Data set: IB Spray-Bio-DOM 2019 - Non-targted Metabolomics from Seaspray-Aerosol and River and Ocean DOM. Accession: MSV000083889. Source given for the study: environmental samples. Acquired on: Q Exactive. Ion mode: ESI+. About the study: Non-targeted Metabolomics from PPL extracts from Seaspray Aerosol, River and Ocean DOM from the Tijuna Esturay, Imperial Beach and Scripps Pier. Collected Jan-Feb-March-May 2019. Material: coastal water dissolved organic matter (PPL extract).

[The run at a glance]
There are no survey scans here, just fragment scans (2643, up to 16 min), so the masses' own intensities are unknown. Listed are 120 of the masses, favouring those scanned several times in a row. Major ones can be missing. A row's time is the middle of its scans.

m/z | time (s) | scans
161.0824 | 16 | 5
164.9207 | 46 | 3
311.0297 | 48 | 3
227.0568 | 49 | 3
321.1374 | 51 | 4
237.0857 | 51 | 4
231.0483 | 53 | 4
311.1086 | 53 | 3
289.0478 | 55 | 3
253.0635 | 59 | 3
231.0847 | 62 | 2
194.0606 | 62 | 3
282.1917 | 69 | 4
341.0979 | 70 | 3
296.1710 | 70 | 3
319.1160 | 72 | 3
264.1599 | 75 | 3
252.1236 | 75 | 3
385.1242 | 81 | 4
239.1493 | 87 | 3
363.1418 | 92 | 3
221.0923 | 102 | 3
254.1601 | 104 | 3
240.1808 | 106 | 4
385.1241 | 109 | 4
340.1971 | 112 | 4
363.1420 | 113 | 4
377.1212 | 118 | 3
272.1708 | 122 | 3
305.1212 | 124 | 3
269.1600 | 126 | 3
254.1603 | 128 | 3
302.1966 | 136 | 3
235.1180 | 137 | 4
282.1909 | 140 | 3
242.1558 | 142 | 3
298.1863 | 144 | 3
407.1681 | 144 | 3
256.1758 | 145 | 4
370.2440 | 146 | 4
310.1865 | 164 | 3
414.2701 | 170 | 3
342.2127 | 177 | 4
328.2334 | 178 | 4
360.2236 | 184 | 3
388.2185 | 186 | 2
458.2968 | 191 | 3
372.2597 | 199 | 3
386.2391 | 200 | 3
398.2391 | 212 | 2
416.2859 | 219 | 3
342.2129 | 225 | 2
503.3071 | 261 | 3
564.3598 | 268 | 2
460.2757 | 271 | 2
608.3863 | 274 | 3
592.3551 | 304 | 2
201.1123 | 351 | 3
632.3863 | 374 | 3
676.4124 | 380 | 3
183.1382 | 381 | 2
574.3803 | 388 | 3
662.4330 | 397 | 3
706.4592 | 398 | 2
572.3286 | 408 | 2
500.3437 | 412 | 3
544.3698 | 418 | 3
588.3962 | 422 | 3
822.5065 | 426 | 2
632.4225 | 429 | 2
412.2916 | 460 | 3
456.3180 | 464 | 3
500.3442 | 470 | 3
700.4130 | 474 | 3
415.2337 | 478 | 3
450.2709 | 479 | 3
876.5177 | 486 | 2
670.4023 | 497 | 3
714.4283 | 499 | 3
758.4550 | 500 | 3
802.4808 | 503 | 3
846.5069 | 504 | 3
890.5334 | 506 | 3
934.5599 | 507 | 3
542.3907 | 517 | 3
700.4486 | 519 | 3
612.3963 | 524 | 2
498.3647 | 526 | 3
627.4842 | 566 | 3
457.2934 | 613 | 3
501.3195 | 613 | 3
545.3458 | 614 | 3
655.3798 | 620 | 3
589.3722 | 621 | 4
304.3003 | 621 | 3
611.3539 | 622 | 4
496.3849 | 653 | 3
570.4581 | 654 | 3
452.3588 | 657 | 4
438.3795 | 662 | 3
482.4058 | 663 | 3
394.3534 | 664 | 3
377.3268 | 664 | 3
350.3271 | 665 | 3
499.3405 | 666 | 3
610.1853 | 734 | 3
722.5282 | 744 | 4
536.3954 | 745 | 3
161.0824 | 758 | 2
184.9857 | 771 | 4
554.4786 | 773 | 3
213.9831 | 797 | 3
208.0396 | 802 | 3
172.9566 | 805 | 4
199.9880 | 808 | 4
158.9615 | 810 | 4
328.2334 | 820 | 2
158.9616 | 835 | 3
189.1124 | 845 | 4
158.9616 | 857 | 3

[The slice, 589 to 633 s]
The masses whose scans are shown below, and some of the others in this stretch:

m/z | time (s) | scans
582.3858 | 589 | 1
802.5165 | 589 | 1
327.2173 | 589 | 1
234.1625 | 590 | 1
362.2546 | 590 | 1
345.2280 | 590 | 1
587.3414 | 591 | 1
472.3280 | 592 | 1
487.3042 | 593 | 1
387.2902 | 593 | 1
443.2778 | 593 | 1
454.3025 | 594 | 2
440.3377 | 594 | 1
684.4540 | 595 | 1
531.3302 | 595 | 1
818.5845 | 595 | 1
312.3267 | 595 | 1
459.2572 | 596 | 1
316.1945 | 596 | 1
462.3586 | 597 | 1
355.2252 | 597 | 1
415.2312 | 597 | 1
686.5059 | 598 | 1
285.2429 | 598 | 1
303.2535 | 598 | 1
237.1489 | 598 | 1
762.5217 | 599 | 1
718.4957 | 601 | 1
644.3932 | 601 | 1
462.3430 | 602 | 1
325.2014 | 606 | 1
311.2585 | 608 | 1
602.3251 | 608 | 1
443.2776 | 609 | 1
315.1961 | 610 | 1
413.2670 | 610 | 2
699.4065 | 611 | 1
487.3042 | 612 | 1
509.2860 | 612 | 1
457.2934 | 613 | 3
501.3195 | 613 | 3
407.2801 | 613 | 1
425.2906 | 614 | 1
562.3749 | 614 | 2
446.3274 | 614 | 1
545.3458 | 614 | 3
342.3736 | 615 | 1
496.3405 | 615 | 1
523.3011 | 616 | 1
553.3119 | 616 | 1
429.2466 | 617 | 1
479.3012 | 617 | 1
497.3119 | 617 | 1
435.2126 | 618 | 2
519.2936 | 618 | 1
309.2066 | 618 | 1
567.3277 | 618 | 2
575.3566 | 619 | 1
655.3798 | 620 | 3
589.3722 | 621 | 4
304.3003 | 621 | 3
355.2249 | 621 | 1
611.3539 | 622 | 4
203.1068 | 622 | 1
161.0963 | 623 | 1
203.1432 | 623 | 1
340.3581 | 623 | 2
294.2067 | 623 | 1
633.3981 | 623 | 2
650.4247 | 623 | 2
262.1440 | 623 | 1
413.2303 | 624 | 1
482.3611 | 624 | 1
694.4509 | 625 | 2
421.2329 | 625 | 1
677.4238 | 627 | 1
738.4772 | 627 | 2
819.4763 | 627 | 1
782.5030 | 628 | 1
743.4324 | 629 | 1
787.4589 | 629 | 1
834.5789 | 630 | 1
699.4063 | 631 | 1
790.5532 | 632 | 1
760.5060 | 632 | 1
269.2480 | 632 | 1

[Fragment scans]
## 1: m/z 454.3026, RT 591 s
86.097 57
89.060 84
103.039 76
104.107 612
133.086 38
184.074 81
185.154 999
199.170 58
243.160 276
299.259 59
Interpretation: Candidate ion formulas, none certain: C21H44NO9+ 0.60. Assuming C21H44NO9+: assigned product ions: 299.259 C18H35O3+, 243.160 C13H23O4+, 199.170 C12H23O2+, 185.154 C11H21O2+, 103.039 C4H7O3+, 89.060 C4H9O2+.

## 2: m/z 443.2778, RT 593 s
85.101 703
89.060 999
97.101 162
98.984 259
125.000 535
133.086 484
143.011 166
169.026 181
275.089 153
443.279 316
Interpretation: Tentatively CCCCCCCCCCCCOCCOCCOCCOCCOP(=O)(O)O or a related isomer (C20H43O8P, [M+H]+). (p = 0.61). Class: Organic phosphoric acids and derivatives.
Annotated peaks: m/z 85.101 C6H13+; m/z 89.060 C4H9O2+; m/z 97.101 C7H13+; m/z 98.984 H4O4P+; m/z 125.000 C2H6O4P+; m/z 143.011 C2H8O5P+; m/z 169.026 C4H10O5P+; m/z 275.089 C8H20O8P+; m/z 443.279 precursor

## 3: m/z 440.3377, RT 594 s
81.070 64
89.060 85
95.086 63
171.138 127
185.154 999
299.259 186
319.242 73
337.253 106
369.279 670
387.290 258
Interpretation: [M+NH4]+ of C25H42O5; probably Cholic Acid, Methyl Ester, COC(=O)CCC(C)C1CCC2C3C(O)CC4CC(O)CCC4(C)C3CC(O)C12C or a near isomer. (p = 0.81). Class: Steroids and steroid derivatives.
Possible structures for C25H42O5 [M+NH4]+ (probability): 0.20 Cholic Acid, Methyl Ester, COC(=O)CCC(C)C1CCC2C3C(O)CC4CC(O)CCC4(C)C3CC(O)C12C; 0.14 CC(CC(C)C1CCC2C3C(O)CC4CC(O)CCC4(C)C3CC(O)C12C)C(=O)O; 0.04 CC(CCC(=O)O)C1CCC2C1(C)C(O)CC1C3(C)CCC(O)CC3CC(O)C12C; 0.04 COC(=O)CCC(C)C1CC(O)C2C3C(O)CC4CC(O)CCC4(C)C3CCC12C; 0.58 other
Annotated peaks: m/z 81.070 C6H9+; m/z 95.086 C7H11+; m/z 171.138 C10H19O2+; m/z 185.154 C11H21O2+; m/z 299.259 C18H35O3+; m/z 337.253 C24H33O+; m/z 369.279 C25H37O2+; m/z 387.290 C25H39O3+

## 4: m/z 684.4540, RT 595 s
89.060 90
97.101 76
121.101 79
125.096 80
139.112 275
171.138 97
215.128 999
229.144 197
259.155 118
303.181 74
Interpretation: Best ion formula, uncertain: C31H67NNaO13+. Another ion of the same compound would help confirm this. (p = 0.63).
Annotated peaks: m/z 89.060 C4H9O2+; m/z 97.101 C7H13+; m/z 121.101 C9H13+; m/z 125.096 C8H13O+; m/z 139.112 C9H15O+; m/z 171.138 C10H19O2+; m/z 215.128 C11H19O4+; m/z 229.144 C12H21O4+; m/z 259.155 C13H23O5+; m/z 303.181 C15H27O6+

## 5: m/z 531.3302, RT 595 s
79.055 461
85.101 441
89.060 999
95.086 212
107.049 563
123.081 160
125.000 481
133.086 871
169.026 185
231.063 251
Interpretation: By mass alone: 123.081 C8H11O+, 107.049 C7H7O+, 95.086 C7H11+, 89.060 C4H9O2+, 85.101 C6H13+, 79.055 C6H7+. Commonly read as 89.060 (polyethylene glycol unit), though other structures fit. Candidate ion formulas, none certain: C29H48NaO7+ 0.35.

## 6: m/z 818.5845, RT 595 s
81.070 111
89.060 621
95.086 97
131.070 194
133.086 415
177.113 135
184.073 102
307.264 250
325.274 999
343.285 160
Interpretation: Best ion formula, uncertain: C40H84NO15+. This spectrum alone may not be enough to confirm it. (p = 0.71).
Possible structures for C40H80O15 [M+NH4]+ (probability): 0.48 CCCCCCCCCCCCCC(=O)OCCOCCOCCOCCOCCOCCOCCOCCOCCOCCOCCOCCOCCO; 0.52 other
Annotated peaks: m/z 81.070 C6H9+; m/z 89.060 C4H9O2+; m/z 95.086 C7H11+; m/z 131.070 C6H11O3+; m/z 307.264 C20H35O2+; m/z 325.274 C20H37O3+; m/z 343.285 C20H39O4+

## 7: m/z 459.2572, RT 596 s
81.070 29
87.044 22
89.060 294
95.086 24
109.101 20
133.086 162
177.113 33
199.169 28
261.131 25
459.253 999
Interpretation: By mass alone: 109.101 C8H13+, 95.086 C7H11+, 89.060 C4H9O2+, 87.044 C4H7O2+, 81.070 C6H9+. Commonly read as 89.060 (polyethylene glycol unit), though other structures fit. Candidate ion formulas, none certain: C21H40NaO9+ 0.28.

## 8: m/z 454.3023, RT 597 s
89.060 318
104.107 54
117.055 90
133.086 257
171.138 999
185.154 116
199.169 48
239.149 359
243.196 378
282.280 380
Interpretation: Best ion formula, uncertain: C21H44NO9+. (p = 0.57).
Annotated peaks: m/z 89.060 C4H9O2+; m/z 104.107 C5H14NO+; m/z 117.055 C5H9O3+; m/z 171.138 C10H19O2+; m/z 185.154 C11H21O2+; m/z 199.169 C12H23O2+; m/z 239.149 C10H23O6+; m/z 243.196 C14H27O3+; m/z 282.280 C18H36NO+

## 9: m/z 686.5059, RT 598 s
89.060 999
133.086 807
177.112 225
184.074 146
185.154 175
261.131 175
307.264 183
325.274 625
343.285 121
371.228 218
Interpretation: Best ion formula, uncertain: C34H72NO12+. (p = 0.57).
Annotated peaks: m/z 89.060 C4H9O2+; m/z 185.154 C11H21O2+; m/z 307.264 C20H35O2+; m/z 325.274 C20H37O3+; m/z 343.285 C20H39O4+; m/z 371.228 C16H35O9+

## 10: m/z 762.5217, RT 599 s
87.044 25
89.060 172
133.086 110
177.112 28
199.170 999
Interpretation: [M+NH4]+ of C36H72O15, probably CCCCCCCCCC(=O)OCCOCCOCCOCCOCCOCCOCCOCCOCCOCCOCCOCCOCCO. (p = 0.72). Class: Fatty Acyls.
Possible structures for C36H72O15 [M+NH4]+ (probability): 0.72 CCCCCCCCCC(=O)OCCOCCOCCOCCOCCOCCOCCOCCOCCOCCOCCOCCOCCO; 0.28 other
Annotated peaks: m/z 89.060 C4H9O2+ (piece *CCOCCO); m/z 199.170 C12H23O2+ (piece *CCOC(=O)CCCCCCCCC)

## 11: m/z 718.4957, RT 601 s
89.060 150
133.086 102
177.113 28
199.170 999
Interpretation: Tentatively CCCCCCCCCC(=O)OCCOCCOCCOCCOCCOCCOCCOCCOCCOCCOCCOCCO (C34H68O14, [M+NH4]+). (p = 0.62). Class: Fatty Acyls.
Possible structures for C34H68O14 [M+NH4]+ (probability): 0.62 CCCCCCCCCC(=O)OCCOCCOCCOCCOCCOCCOCCOCCOCCOCCOCCOCCO; 0.38 other
Annotated peaks: m/z 89.060 C4H9O2+; m/z 199.170 C12H23O2+

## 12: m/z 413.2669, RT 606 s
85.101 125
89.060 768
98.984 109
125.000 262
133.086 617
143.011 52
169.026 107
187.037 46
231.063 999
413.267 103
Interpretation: Tentatively 2-[2-(2-tridecoxyethoxy)ethoxy]ethyl dihydrogen phosphate, CCCCCCCCCCCCCOCCOCCOCCOP(=O)(O)O or a related isomer (C19H41O7P, [M+H]+). (p = 0.51). Class: Organic phosphoric acids and derivatives.
Possible structures for C19H41O7P [M+H]+ (probability): 0.37 2-[2-(2-tridecoxyethoxy)ethoxy]ethyl dihydrogen phosphate, CCCCCCCCCCCCCOCCOCCOCCOP(=O)(O)O; 0.23 CC(C)CCCCCCCCCCOCCOCCOCCOP(=O)(O)O; 0.03 CCCCCCCCCCCCCOP(=O)(O)OCCOCCOCCO; 0.37 other
Annotated peaks: m/z 85.101 C6H13+; m/z 89.060 C4H9O2+; m/z 98.984 H4O4P+; m/z 125.000 C2H6O4P+; m/z 143.011 C2H8O5P+; m/z 169.026 C4H10O5P+; m/z 187.037 C4H12O6P+; m/z 231.063 C6H16O7P+; m/z 413.267 precursor

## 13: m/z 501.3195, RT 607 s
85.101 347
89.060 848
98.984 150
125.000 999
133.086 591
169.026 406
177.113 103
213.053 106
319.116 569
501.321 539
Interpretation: Tentatively CCCCCCCCCCCCCOCCOCCOCCOCCOCCOP(=O)(O)O or a related isomer (C23H49O9P, [M+H]+). (p = 0.50). Class: Organic phosphoric acids and derivatives.
Possible structures for C23H49O9P [M+H]+ (probability): 0.21 CCCCCCCCCCCCCOCCOCCOCCOCCOCCOP(=O)(O)O; 0.79 other
Annotated peaks: m/z 85.101 C6H13+; m/z 89.060 C4H9O2+; m/z 98.984 H4O4P+; m/z 125.000 C2H6O4P+; m/z 169.026 C4H10O5P+; m/z 213.053 C6H14O6P+; m/z 319.116 C10H24O9P+; m/z 501.321 precursor

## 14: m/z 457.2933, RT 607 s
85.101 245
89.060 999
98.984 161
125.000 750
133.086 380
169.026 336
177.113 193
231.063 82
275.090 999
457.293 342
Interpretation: Tentatively CCCCCCCCCCCCCOCCOCCOCCOCCOP(=O)(O)O or a related isomer (C21H45O8P, [M+H]+). (p = 0.51). Class: Organic phosphoric acids and derivatives.
Possible structures for C21H45O8P [M+H]+ (probability): 0.32 CCCCCCCCCCCCCOCCOCCOCCOCCOP(=O)(O)O; 0.03 CC(C)CCCCCCCCCCOCCOCCOCCOCCOP(=O)(O)O (in silico); 0.65 other
Annotated peaks: m/z 85.101 C6H13+; m/z 89.060 C4H9O2+; m/z 98.984 H4O4P+; m/z 125.000 C2H6O4P+; m/z 169.026 C4H10O5P+; m/z 231.063 C6H16O7P+; m/z 275.090 C8H20O8P+; m/z 457.293 precursor

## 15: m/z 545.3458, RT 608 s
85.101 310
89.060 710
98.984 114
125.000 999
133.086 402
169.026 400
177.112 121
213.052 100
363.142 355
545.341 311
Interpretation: Tentatively CCCCCCCCCCCCCOCCOCCOCCOCCOCCOCCOP(=O)(O)O or a related isomer (C25H53O10P, [M+H]+). (p = 0.50).
Possible structures for C25H53O10P [M+H]+ (probability): 0.18 CCCCCCCCCCCCCOCCOCCOCCOCCOCCOCCOP(=O)(O)O; 0.08 CC(C)CCCCCCCCCCOCCOCCOCCOCCOCCOCCOP(=O)(O)O; 0.74 other
Annotated peaks: m/z 85.101 C6H13+; m/z 89.060 C4H9O2+; m/z 98.984 H4O4P+; m/z 125.000 C2H6O4P+; m/z 169.026 C4H10O5P+; m/z 213.052 C6H14O6P+; m/z 363.142 C12H28O10P+; m/z 545.341 precursor

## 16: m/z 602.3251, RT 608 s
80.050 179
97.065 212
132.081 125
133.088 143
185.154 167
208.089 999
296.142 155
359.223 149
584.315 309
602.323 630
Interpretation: Mass differences fit H2O to 584.315. Candidate ion formulas, none certain: C33H49NO7P+ 0.85. Assuming C33H49NO7P+: fragments: 584.315 C33H47NO6P+, 359.223 C22H31O4+, 296.142 C15H23NO3P+, 185.154 C11H21O2+, 132.081 C9H10N+, 97.065 C6H9O+, 80.050 C5H6N+.

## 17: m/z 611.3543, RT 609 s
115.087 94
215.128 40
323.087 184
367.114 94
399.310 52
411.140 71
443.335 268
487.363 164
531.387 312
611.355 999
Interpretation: C27H57NaO11P+; most likely C27H57O11P as [M+Na]+. No structure assigned. (p = 0.71). Class: Organic phosphoric acids and derivatives. Another ion of the same compound would help confirm this.
Annotated peaks: m/z 215.128 C11H19O4+; m/z 323.087 C10H21NaO8P+; m/z 367.114 C12H25NaO9P+; m/z 399.310 C21H44NaO5+; m/z 411.140 C14H29NaO10P+; m/z 443.335 C23H48NaO6+; m/z 487.363 C25H52NaO7+; m/z 531.387 C27H56NaO8+; m/z 611.355 precursor

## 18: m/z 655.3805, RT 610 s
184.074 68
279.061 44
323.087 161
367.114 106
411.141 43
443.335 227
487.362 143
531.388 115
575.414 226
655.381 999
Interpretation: Mass differences fit HPO3 to 575.414. Candidate ion formulas, none certain: C29H61NaO12P+ 0.13.

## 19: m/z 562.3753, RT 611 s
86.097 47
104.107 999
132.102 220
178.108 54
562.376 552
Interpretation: Tentatively LDGCC 22:6, CCC=CCC=CCC=CCC=CCC=CCC=CCCC(=O)OCC(O)COC(OCC[N+](C)(C)C)C(=O)[O-] or a related isomer (C32H51NO7, [M+H]+). (p = 0.67).
Annotated peaks: m/z 86.097 C5H12N+; m/z 104.107 C5H14NO+; m/z 132.102 C6H14NO2+; m/z 178.108 C7H16NO4+; m/z 562.376 precursor

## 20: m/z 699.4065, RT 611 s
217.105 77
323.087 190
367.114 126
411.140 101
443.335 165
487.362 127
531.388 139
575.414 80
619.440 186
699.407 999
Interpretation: Mass differences fit HPO3 to 619.440.

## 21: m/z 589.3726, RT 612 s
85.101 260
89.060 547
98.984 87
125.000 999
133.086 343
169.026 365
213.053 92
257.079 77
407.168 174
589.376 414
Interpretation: Comes out with scan 17, and the two masses fit one molecule, C27H57O11P, as [M+Na]+ there and [M+H]+ here. That would make the ion C27H58O11P+.
Possible structures for C27H57O11P [M+H]+ (probability): 0.06 CCCCCCCCCCCCCOCCOCCOCCOCCOCCOCCOCCOP(=O)(O)O (in silico); 0.04 CC(C)CCCCCCCCCCOCCOCCOCCOCCOCCOCCOCCOP(=O)(O)O (in silico); 0.90 other
Annotated peaks: m/z 85.101 C6H13+; m/z 89.060 C4H9O2+; m/z 98.984 H4O4P+; m/z 125.000 C2H6O4P+; m/z 169.026 C4H10O5P+; m/z 213.053 C6H14O6P+; m/z 257.079 C8H18O7P+; m/z 407.168 C14H32O11P+; m/z 589.376 precursor

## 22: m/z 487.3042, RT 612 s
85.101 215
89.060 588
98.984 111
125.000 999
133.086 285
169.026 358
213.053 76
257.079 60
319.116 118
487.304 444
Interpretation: Tentatively CCCCCCCCCCCCOCCOCCOCCOCCOCCOP(=O)(O)O or a related isomer (C22H47O9P, [M+H]+). (p = 0.65). Class: Organic phosphoric acids and derivatives.
Annotated peaks: m/z 85.101 C6H13+; m/z 89.060 C4H9O2+; m/z 98.984 H4O4P+; m/z 125.000 C2H6O4P+; m/z 169.026 C4H10O5P+; m/z 213.053 C6H14O6P+; m/z 257.079 C8H18O7P+; m/z 319.116 C10H24O9P+; m/z 487.304 precursor

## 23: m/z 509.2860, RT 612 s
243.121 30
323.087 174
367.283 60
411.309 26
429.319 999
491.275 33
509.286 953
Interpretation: Comes out with scan 22, and together they fit one molecule, C22H47O9P, as [M+H]+ there and [M+Na]+ here. Tentatively CCCCCCCCCCCCOCCOCCOCCOCCOCCOP(=O)(O)O or a related isomer (C22H47O9P, [M+Na]+). (p = 0.61).
Annotated peaks: m/z 323.087 C10H21NaO8P+; m/z 367.283 C20H40NaO4+; m/z 429.319 C22H46NaO6+; m/z 509.286 precursor

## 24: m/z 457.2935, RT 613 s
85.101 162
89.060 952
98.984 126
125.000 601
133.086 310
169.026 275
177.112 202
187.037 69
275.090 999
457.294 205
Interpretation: Tentatively CCCCCCCCCCCCCOCCOCCOCCOCCOP(=O)(O)O or a related isomer (C21H45O8P, [M+H]+). (p = 0.51). Class: Organic phosphoric acids and derivatives.
Possible structures for C21H45O8P [M+H]+ (probability): 0.32 CCCCCCCCCCCCCOCCOCCOCCOCCOP(=O)(O)O; 0.03 CC(C)CCCCCCCCCCOCCOCCOCCOCCOP(=O)(O)O (in silico); 0.65 other
Annotated peaks: m/z 85.101 C6H13+; m/z 89.060 C4H9O2+; m/z 98.984 H4O4P+; m/z 125.000 C2H6O4P+; m/z 169.026 C4H10O5P+; m/z 187.037 C4H12O6P+; m/z 275.090 C8H20O8P+; m/z 457.294 precursor

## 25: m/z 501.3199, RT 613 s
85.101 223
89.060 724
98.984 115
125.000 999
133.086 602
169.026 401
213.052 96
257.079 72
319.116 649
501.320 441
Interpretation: Tentatively CCCCCCCCCCCCCOCCOCCOCCOCCOCCOP(=O)(O)O or a related isomer (C23H49O9P, [M+H]+). (p = 0.51). Class: Organic phosphoric acids and derivatives.
Possible structures for C23H49O9P [M+H]+ (probability): 0.21 CCCCCCCCCCCCCOCCOCCOCCOCCOCCOP(=O)(O)O; 0.79 other
Annotated peaks: m/z 85.101 C6H13+; m/z 89.060 C4H9O2+; m/z 98.984 H4O4P+; m/z 125.000 C2H6O4P+; m/z 169.026 C4H10O5P+; m/z 213.052 C6H14O6P+; m/z 257.079 C8H18O7P+; m/z 319.116 C10H24O9P+; m/z 501.320 precursor

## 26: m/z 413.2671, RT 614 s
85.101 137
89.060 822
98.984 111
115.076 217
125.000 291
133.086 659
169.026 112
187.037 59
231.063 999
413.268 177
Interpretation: Tentatively 2-[2-(2-tridecoxyethoxy)ethoxy]ethyl dihydrogen phosphate, CCCCCCCCCCCCCOCCOCCOCCOP(=O)(O)O or a related isomer (C19H41O7P, [M+H]+). (p = 0.51). Class: Organic phosphoric acids and derivatives.
Possible structures for C19H41O7P [M+H]+ (probability): 0.37 2-[2-(2-tridecoxyethoxy)ethoxy]ethyl dihydrogen phosphate, CCCCCCCCCCCCCOCCOCCOCCOP(=O)(O)O; 0.23 CC(C)CCCCCCCCCCOCCOCCOCCOP(=O)(O)O; 0.03 CCCCCCCCCCCCCOP(=O)(O)OCCOCCOCCO; 0.37 other
Annotated peaks: m/z 85.101 C6H13+; m/z 89.060 C4H9O2+; m/z 98.984 H4O4P+; m/z 115.076 C6H11O2+; m/z 125.000 C2H6O4P+; m/z 169.026 C4H10O5P+; m/z 187.037 C4H12O6P+; m/z 231.063 C6H16O7P+; m/z 413.268 precursor

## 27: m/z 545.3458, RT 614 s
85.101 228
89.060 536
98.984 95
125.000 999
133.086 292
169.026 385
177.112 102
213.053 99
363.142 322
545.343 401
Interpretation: Tentatively CCCCCCCCCCCCCOCCOCCOCCOCCOCCOCCOP(=O)(O)O or a related isomer (C25H53O10P, [M+H]+). (p = 0.51). Class: Organic phosphoric acids and derivatives.
Possible structures for C25H53O10P [M+H]+ (probability): 0.18 CCCCCCCCCCCCCOCCOCCOCCOCCOCCOCCOP(=O)(O)O; 0.08 CC(C)CCCCCCCCCCOCCOCCOCCOCCOCCOCCOP(=O)(O)O; 0.74 other
Annotated peaks: m/z 85.101 C6H13+; m/z 89.060 C4H9O2+; m/z 98.984 H4O4P+; m/z 125.000 C2H6O4P+; m/z 169.026 C4H10O5P+; m/z 213.053 C6H14O6P+; m/z 363.142 C12H28O10P+; m/z 545.343 precursor

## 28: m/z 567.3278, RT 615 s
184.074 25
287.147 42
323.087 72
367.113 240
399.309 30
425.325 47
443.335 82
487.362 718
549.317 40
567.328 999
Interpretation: Appears at about the same time as scan 15, and together they fit one molecule, C25H53O10P, as [M+H]+ there and [M+Na]+ here. The ion is then C25H53NaO10P+.
Possible structures for C25H53O10P [M+Na]+ (probability): 0.33 CCCCCCCCCCCCCOCCOCCOCCOCCOCCOCCOP(=O)(O)O; 0.05 CC(C)CCCCCCCCCCOCCOCCOCCOCCOCCOCCOP(=O)(O)O; 0.62 other
Annotated peaks: m/z 287.147 C12H24NaO6+; m/z 323.087 C10H21NaO8P+; m/z 367.113 C12H25NaO9P+; m/z 399.309 C21H44NaO5+; m/z 425.325 C23H46NaO5+; m/z 443.335 C23H48NaO6+; m/z 487.362 C25H52NaO7+; m/z 549.317 C25H51NaO9P+; m/z 567.328 precursor

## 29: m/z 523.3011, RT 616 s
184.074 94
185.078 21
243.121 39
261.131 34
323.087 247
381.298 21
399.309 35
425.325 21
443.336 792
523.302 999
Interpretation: Appears at about the same time as scan 13, and the two masses fit one molecule, C23H49O9P, as [M+H]+ there and [M+Na]+ here. That would make the ion C23H49NaO9P+.
Possible structures for C23H49O9P [M+Na]+ (probability): 0.32 CCCCCCCCCCCCCOCCOCCOCCOCCOCCOP(=O)(O)O; 0.05 CC(C)CCCCCCCCCCOCCOCCOCCOCCOCCOP(=O)(O)O (in silico); 0.63 other
Annotated peaks: m/z 243.121 C10H20NaO5+; m/z 261.131 C10H22NaO6+; m/z 323.087 C10H21NaO8P+; m/z 399.309 C21H44NaO5+; m/z 443.336 C23H48NaO6+; m/z 523.302 precursor

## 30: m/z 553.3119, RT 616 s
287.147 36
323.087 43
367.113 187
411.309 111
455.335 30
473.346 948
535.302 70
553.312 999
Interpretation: C24H51NaO10P+; most likely C24H51O10P as [M+Na]+. No structure assigned. (p = 0.79).
Possible structures for C24H51O10P [M+Na]+ (probability): 0.16 CCCCCCCCCCCCOCCOCCOCCOCCOCCOCCOP(=O)(O)O (in silico); 0.84 other
Annotated peaks: m/z 323.087 C10H21NaO8P+; m/z 367.113 C12H25NaO9P+; m/z 411.309 C22H44NaO5+; m/z 473.346 C24H50NaO7+; m/z 535.302 C24H49NaO9P+; m/z 553.312 precursor

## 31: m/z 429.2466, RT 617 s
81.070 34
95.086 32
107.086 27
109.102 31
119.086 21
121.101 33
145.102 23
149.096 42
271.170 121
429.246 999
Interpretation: By mass alone: 149.096 C10H13O+, 145.102 C11H13+, 121.101 C9H13+, 119.086 C9H11+, 109.102 C8H13+, 107.086 C8H11+, 95.086 C7H11+, 81.070 C6H9+.

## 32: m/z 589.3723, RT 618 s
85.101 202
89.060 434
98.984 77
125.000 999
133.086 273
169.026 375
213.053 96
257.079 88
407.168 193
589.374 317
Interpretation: Comes out with scan 17, and the two masses fit one molecule, C27H57O11P, as [M+Na]+ there and [M+H]+ here. The ion is then C27H58O11P+.
Possible structures for C27H57O11P [M+H]+ (probability): 0.06 CCCCCCCCCCCCCOCCOCCOCCOCCOCCOCCOCCOP(=O)(O)O (in silico); 0.04 CC(C)CCCCCCCCCCOCCOCCOCCOCCOCCOCCOCCOP(=O)(O)O (in silico); 0.90 other
Annotated peaks: m/z 85.101 C6H13+; m/z 89.060 C4H9O2+; m/z 98.984 H4O4P+; m/z 125.000 C2H6O4P+; m/z 169.026 C4H10O5P+; m/z 213.053 C6H14O6P+; m/z 257.079 C8H18O7P+; m/z 407.168 C14H32O11P+; m/z 589.374 precursor

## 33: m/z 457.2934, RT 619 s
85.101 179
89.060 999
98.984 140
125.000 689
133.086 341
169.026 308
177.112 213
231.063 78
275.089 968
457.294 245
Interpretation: Tentatively CCCCCCCCCCCCCOCCOCCOCCOCCOP(=O)(O)O or a related isomer (C21H45O8P, [M+H]+). (p = 0.51). Class: Organic phosphoric acids and derivatives.
Possible structures for C21H45O8P [M+H]+ (probability): 0.32 CCCCCCCCCCCCCOCCOCCOCCOCCOP(=O)(O)O; 0.03 CC(C)CCCCCCCCCCOCCOCCOCCOCCOP(=O)(O)O (in silico); 0.65 other
Annotated peaks: m/z 85.101 C6H13+; m/z 89.060 C4H9O2+; m/z 98.984 H4O4P+; m/z 125.000 C2H6O4P+; m/z 169.026 C4H10O5P+; m/z 231.063 C6H16O7P+; m/z 275.089 C8H20O8P+; m/z 457.294 precursor

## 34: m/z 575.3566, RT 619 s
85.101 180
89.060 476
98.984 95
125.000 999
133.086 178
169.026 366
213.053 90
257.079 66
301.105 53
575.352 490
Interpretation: By mass alone: 89.060 C4H9O2+, 85.101 C6H13+. Commonly read as 89.060 (polyethylene glycol unit), though other structures fit. Candidate ion formulas, none certain: C26H56O11P+ 0.22; C31H52NaO8+ 0.14.

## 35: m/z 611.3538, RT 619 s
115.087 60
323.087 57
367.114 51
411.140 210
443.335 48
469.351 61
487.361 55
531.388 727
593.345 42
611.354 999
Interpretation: Best ion formula, uncertain: C27H57NaO11P+. (p = 0.60).
Possible structures for C27H57O11P [M+Na]+ (probability): 0.14 CCCCCCCCCCCCCOCCOCCOCCOCCOCCOCCOCCOP(=O)(O)O (in silico); 0.86 other
Annotated peaks: m/z 367.114 C12H25NaO9P+; m/z 411.140 C14H29NaO10P+; m/z 443.335 C23H48NaO6+; m/z 469.351 C25H50NaO6+; m/z 487.361 C25H52NaO7+; m/z 531.388 C27H56NaO8+; m/z 593.345 C27H55NaO10P+; m/z 611.354 precursor

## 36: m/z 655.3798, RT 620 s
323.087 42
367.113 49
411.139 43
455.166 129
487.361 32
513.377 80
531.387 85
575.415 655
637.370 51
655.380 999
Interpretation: Candidate ion formulas, none certain: C29H61NaO12P+ 0.43; C35H60O7PS+ 0.10.

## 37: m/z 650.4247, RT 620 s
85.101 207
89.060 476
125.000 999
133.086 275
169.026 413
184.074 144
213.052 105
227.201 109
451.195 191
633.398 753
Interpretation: Mass differences fit NH3 to 633.398. By mass alone: 89.060 C4H9O2+, 85.101 C6H13+. Commonly read as 89.060 (polyethylene glycol unit), though other structures fit. Candidate ion formulas, none certain: C34H61NNaO9+ 0.40.

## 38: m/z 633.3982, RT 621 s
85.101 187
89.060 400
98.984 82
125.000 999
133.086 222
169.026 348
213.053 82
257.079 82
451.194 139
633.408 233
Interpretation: By mass alone: 89.060 C4H9O2+, 85.101 C6H13+. Commonly read as 89.060 (polyethylene glycol unit), though other structures fit. Candidate ion formulas, none certain: C34H58NaO9+ 0.30.

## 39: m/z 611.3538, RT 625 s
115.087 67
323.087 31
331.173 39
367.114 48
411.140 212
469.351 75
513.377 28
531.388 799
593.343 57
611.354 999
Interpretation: Best ion formula, uncertain: C27H57NaO11P+. (p = 0.60).
Possible structures for C27H57O11P [M+Na]+ (probability): 0.14 CCCCCCCCCCCCCOCCOCCOCCOCCOCCOCCOCCOP(=O)(O)O (in silico); 0.86 other
Annotated peaks: m/z 331.173 C14H28NaO7+; m/z 367.114 C12H25NaO9P+; m/z 411.140 C14H29NaO10P+; m/z 469.351 C25H50NaO6+; m/z 531.388 C27H56NaO8+; m/z 593.343 C27H55NaO10P+; m/z 611.354 precursor

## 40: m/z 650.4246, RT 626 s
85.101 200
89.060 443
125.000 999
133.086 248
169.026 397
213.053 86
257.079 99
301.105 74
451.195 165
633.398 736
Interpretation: Mass differences fit NH3 to 633.398. By mass alone: 89.060 C4H9O2+, 85.101 C6H13+. Commonly read as 89.060 (polyethylene glycol unit), though other structures fit. Candidate ion formulas, none certain: C34H61NNaO9+ 0.40.

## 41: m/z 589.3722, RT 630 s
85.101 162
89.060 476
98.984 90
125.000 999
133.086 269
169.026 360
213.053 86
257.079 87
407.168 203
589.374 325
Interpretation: This mass peaks at the same time as that of scan 17, and the two masses fit one molecule, C27H57O11P, as [M+Na]+ there and [M+H]+ here. So this ion is probably C27H58O11P+.
Possible structures for C27H57O11P [M+H]+ (probability): 0.06 CCCCCCCCCCCCCOCCOCCOCCOCCOCCOCCOCCOP(=O)(O)O (in silico); 0.04 CC(C)CCCCCCCCCCOCCOCCOCCOCCOCCOCCOCCOP(=O)(O)O (in silico); 0.90 other
Annotated peaks: m/z 85.101 C6H13+; m/z 89.060 C4H9O2+; m/z 98.984 H4O4P+; m/z 125.000 C2H6O4P+; m/z 169.026 C4H10O5P+; m/z 213.053 C6H14O6P+; m/z 257.079 C8H18O7P+; m/z 407.168 C14H32O11P+; m/z 589.374 precursor

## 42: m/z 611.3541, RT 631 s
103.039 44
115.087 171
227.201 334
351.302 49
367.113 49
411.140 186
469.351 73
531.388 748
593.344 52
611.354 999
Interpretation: C27H57NaO11P+; most likely C27H57O11P as [M+Na]+. No structure assigned. (p = 0.74). Class: Organic phosphoric acids and derivatives. Another ion of the same compound would help confirm this.
Annotated peaks: m/z 103.039 C4H7O3+; m/z 227.201 C14H27O2+; m/z 367.113 C12H25NaO9P+; m/z 411.140 C14H29NaO10P+; m/z 469.351 C25H50NaO6+; m/z 531.388 C27H56NaO8+; m/z 593.344 C27H55NaO10P+; m/z 611.354 precursor

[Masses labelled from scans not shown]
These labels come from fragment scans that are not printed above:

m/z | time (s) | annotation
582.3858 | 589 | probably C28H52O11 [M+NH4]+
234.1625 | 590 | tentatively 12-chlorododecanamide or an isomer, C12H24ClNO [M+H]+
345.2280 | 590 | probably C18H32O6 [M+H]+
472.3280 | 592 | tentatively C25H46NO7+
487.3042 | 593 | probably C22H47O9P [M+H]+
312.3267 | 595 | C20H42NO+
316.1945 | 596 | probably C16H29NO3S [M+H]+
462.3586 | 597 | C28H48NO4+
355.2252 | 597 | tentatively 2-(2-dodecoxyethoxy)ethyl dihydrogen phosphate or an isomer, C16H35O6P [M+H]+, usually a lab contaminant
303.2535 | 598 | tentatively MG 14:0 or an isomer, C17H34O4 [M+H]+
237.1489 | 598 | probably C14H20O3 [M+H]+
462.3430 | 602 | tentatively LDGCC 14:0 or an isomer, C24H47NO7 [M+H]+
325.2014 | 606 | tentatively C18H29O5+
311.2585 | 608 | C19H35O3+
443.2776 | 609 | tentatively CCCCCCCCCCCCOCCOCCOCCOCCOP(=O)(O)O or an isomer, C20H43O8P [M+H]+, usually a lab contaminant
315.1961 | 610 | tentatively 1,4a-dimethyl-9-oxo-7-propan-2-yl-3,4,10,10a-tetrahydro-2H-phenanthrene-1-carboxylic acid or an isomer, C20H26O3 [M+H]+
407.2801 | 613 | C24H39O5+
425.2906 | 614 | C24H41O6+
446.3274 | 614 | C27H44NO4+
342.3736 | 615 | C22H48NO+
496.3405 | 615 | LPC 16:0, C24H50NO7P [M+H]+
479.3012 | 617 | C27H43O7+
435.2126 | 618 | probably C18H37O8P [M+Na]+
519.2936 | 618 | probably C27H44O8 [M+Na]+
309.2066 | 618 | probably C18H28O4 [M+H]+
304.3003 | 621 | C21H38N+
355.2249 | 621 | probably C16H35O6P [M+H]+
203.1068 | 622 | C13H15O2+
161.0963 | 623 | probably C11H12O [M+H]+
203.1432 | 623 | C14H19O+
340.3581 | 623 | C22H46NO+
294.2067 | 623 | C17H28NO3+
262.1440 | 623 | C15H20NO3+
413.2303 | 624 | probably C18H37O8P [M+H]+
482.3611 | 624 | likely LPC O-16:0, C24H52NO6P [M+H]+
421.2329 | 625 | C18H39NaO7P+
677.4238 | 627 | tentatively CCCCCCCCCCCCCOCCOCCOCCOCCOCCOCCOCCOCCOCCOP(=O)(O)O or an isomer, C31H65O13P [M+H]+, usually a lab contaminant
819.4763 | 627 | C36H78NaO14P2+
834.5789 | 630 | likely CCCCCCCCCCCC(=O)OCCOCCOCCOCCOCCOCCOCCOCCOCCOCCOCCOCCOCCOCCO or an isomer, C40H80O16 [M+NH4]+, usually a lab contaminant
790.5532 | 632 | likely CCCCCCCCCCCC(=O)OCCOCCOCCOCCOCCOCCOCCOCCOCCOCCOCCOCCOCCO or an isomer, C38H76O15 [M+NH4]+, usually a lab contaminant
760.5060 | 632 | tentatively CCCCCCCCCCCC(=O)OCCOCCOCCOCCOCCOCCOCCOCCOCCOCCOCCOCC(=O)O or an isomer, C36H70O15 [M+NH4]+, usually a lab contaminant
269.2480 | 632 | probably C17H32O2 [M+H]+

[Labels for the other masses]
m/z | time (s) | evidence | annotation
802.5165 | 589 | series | probably an ethoxylated polymer, in a series 44.026 Da apart in neutral mass
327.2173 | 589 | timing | probably [M+H-H2O]+ of the molecule that gives 345.2280 (C18H32O6)
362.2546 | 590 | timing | probably [M+NH4]+ of the molecule that gives 345.2280 (C18H32O6)
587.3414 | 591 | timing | probably [M+Na]+ of the molecule that gives 582.3858 (C28H52O11)
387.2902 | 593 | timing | probably [M+H-2H2O]+ of the molecule that gives 440.3377 (likely Cholic Acid, Methyl Ester or an isomer)
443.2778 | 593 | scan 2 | tentatively CCCCCCCCCCCCOCCOCCOCCOCCOP(=O)(O)O or an isomer, C20H43O8P [M+H]+, usually a lab contaminant
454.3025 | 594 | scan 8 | tentatively C21H44NO9+
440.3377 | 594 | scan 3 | likely Cholic Acid, Methyl Ester or an isomer, C25H42O5 [M+NH4]+
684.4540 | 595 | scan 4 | tentatively C31H67NNaO13+
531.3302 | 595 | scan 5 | unlabelled
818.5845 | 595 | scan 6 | tentatively C40H84NO15+
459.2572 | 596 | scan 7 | unlabelled
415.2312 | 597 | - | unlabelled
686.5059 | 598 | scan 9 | tentatively C34H72NO12+
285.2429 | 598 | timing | probably [M+H-H2O]+ of the molecule that gives 303.2535 (tentatively MG 14:0 or an isomer)
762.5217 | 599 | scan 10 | likely CCCCCCCCCC(=O)OCCOCCOCCOCCOCCOCCOCCOCCOCCOCCOCCOCCOCCO, C36H72O15 [M+NH4]+, usually a lab contaminant
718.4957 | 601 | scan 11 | tentatively CCCCCCCCCC(=O)OCCOCCOCCOCCOCCOCCOCCOCCOCCOCCOCCOCCO, C34H68O14 [M+NH4]+, usually a lab contaminant
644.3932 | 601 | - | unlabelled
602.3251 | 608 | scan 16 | unlabelled
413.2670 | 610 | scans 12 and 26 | tentatively 2-[2-(2-tridecoxyethoxy)ethoxy]ethyl dihydrogen phosphate or an isomer, C19H41O7P [M+H]+, usually a lab contaminant
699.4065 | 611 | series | probably an ethoxylated polymer, in a series 44.026 Da apart in neutral mass
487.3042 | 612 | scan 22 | tentatively CCCCCCCCCCCCOCCOCCOCCOCCOCCOP(=O)(O)O or an isomer, C22H47O9P [M+H]+, usually a lab contaminant
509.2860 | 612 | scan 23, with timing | probably [M+Na]+ of the molecule that gives 487.3042 (tentatively CCCCCCCCCCCCOCCOCCOCCOCCOCCOP(=O)(O)O or an isomer), usually a lab contaminant
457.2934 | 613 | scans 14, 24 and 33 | tentatively CCCCCCCCCCCCCOCCOCCOCCOCCOP(=O)(O)O or an isomer, C21H45O8P [M+H]+, usually a lab contaminant
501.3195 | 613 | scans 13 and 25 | tentatively CCCCCCCCCCCCCOCCOCCOCCOCCOCCOP(=O)(O)O or an isomer, C23H49O9P [M+H]+, usually a lab contaminant
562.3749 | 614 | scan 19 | tentatively LDGCC 22:6 or an isomer, C32H51NO7 [M+H]+
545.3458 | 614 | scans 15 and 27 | tentatively CCCCCCCCCCCCCOCCOCCOCCOCCOCCOCCOP(=O)(O)O or an isomer, C25H53O10P [M+H]+, usually a lab contaminant
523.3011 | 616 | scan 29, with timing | probably [M+Na]+ of the molecule that gives 501.3195 (tentatively CCCCCCCCCCCCCOCCOCCOCCOCCOCCOP(=O)(O)O or an isomer), usually a lab contaminant
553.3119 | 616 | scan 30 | probably C24H51O10P [M+Na]+
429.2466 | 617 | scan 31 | unlabelled
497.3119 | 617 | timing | probably [M+H]+ of the molecule that gives 519.2936 (C27H44O8)
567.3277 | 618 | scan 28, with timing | probably [M+Na]+ of the molecule that gives 545.3458 (tentatively CCCCCCCCCCCCCOCCOCCOCCOCCOCCOCCOP(=O)(O)O or an isomer), usually a lab contaminant
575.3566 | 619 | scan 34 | unlabelled
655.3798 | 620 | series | probably an ethoxylated polymer, in a series 44.026 Da apart in neutral mass
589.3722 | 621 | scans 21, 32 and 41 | probably C27H57O11P [M+H]+, in a PEG-type series, so probably a contaminant
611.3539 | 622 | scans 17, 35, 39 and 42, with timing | probably [M+Na]+ of the molecule that gives 589.3722 (C27H57O11P), in a PEG-type series, so probably a contaminant
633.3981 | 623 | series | probably an ethoxylated polymer, in a series 44.026 Da apart in neutral mass
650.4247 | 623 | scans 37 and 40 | unlabelled
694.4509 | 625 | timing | probably [M+NH4]+ of the molecule that gives 677.4238 (C31H65O13P), usually a lab contaminant
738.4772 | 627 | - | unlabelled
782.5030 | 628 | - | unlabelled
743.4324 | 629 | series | probably an ethoxylated polymer, in a series 44.026 Da apart in neutral mass
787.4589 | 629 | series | probably an ethoxylated polymer, in a series 44.026 Da apart in neutral mass
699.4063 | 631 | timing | probably [M+Na]+ of the molecule that gives 677.4238 (C31H65O13P), usually a lab contaminant

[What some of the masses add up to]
- At 589 s, 2 masses probably come from one molecule, C28H52O11: 582.3858 [M+NH4]+ and 587.3414 [M+Na]+.
- At 590 s, 3 masses probably come from one molecule, C18H32O6: 345.2280 [M+H]+, 362.2546 [M+NH4]+ and 327.2173 [M+H-H2O]+.
- At 594 s, 2 masses probably come from one molecule, likely Cholic Acid, Methyl Ester or an isomer (C25H42O5): 440.3377 [M+NH4]+ and 387.2902 [M+H-2H2O]+.
- At 598 s, 2 masses probably come from one molecule, tentatively MG 14:0 or an isomer (C17H34O4): 303.2535 [M+H]+ and 285.2429 [M+H-H2O]+.
- At 612 s, 2 masses probably come from one molecule, tentatively CCCCCCCCCCCCOCCOCCOCCOCCOCCOP(=O)(O)O or an isomer (C22H47O9P), usually a lab contaminant: 487.3042 [M+H]+ and 509.2860 [M+Na]+.
- At 613 s, 2 masses probably come from one molecule, tentatively CCCCCCCCCCCCCOCCOCCOCCOCCOCCOP(=O)(O)O or an isomer (C23H49O9P), usually a lab contaminant: 501.3195 [M+H]+ and 523.3011 [M+Na]+.
- At 614 s, 2 masses probably come from one molecule, tentatively CCCCCCCCCCCCCOCCOCCOCCOCCOCCOCCOP(=O)(O)O or an isomer (C25H53O10P), usually a lab contaminant: 545.3458 [M+H]+ and 567.3277 [M+Na]+.
- At 618 s, 2 masses probably come from one molecule, C27H44O8: 519.2936 [M+Na]+ and 497.3119 [M+H]+.
- At 621 s, 2 masses probably come from one molecule, C27H57O11P, in a PEG-type series, so probably a contaminant: 589.3722 [M+H]+ and 611.3539 [M+Na]+.
- At 627 s, 3 masses probably come from one molecule, tentatively CCCCCCCCCCCCCOCCOCCOCCOCCOCCOCCOCCOCCOCCOP(=O)(O)O or an isomer (C31H65O13P), usually a lab contaminant: 677.4238 [M+H]+, 699.4063 [M+Na]+ and 694.4509 [M+NH4]+.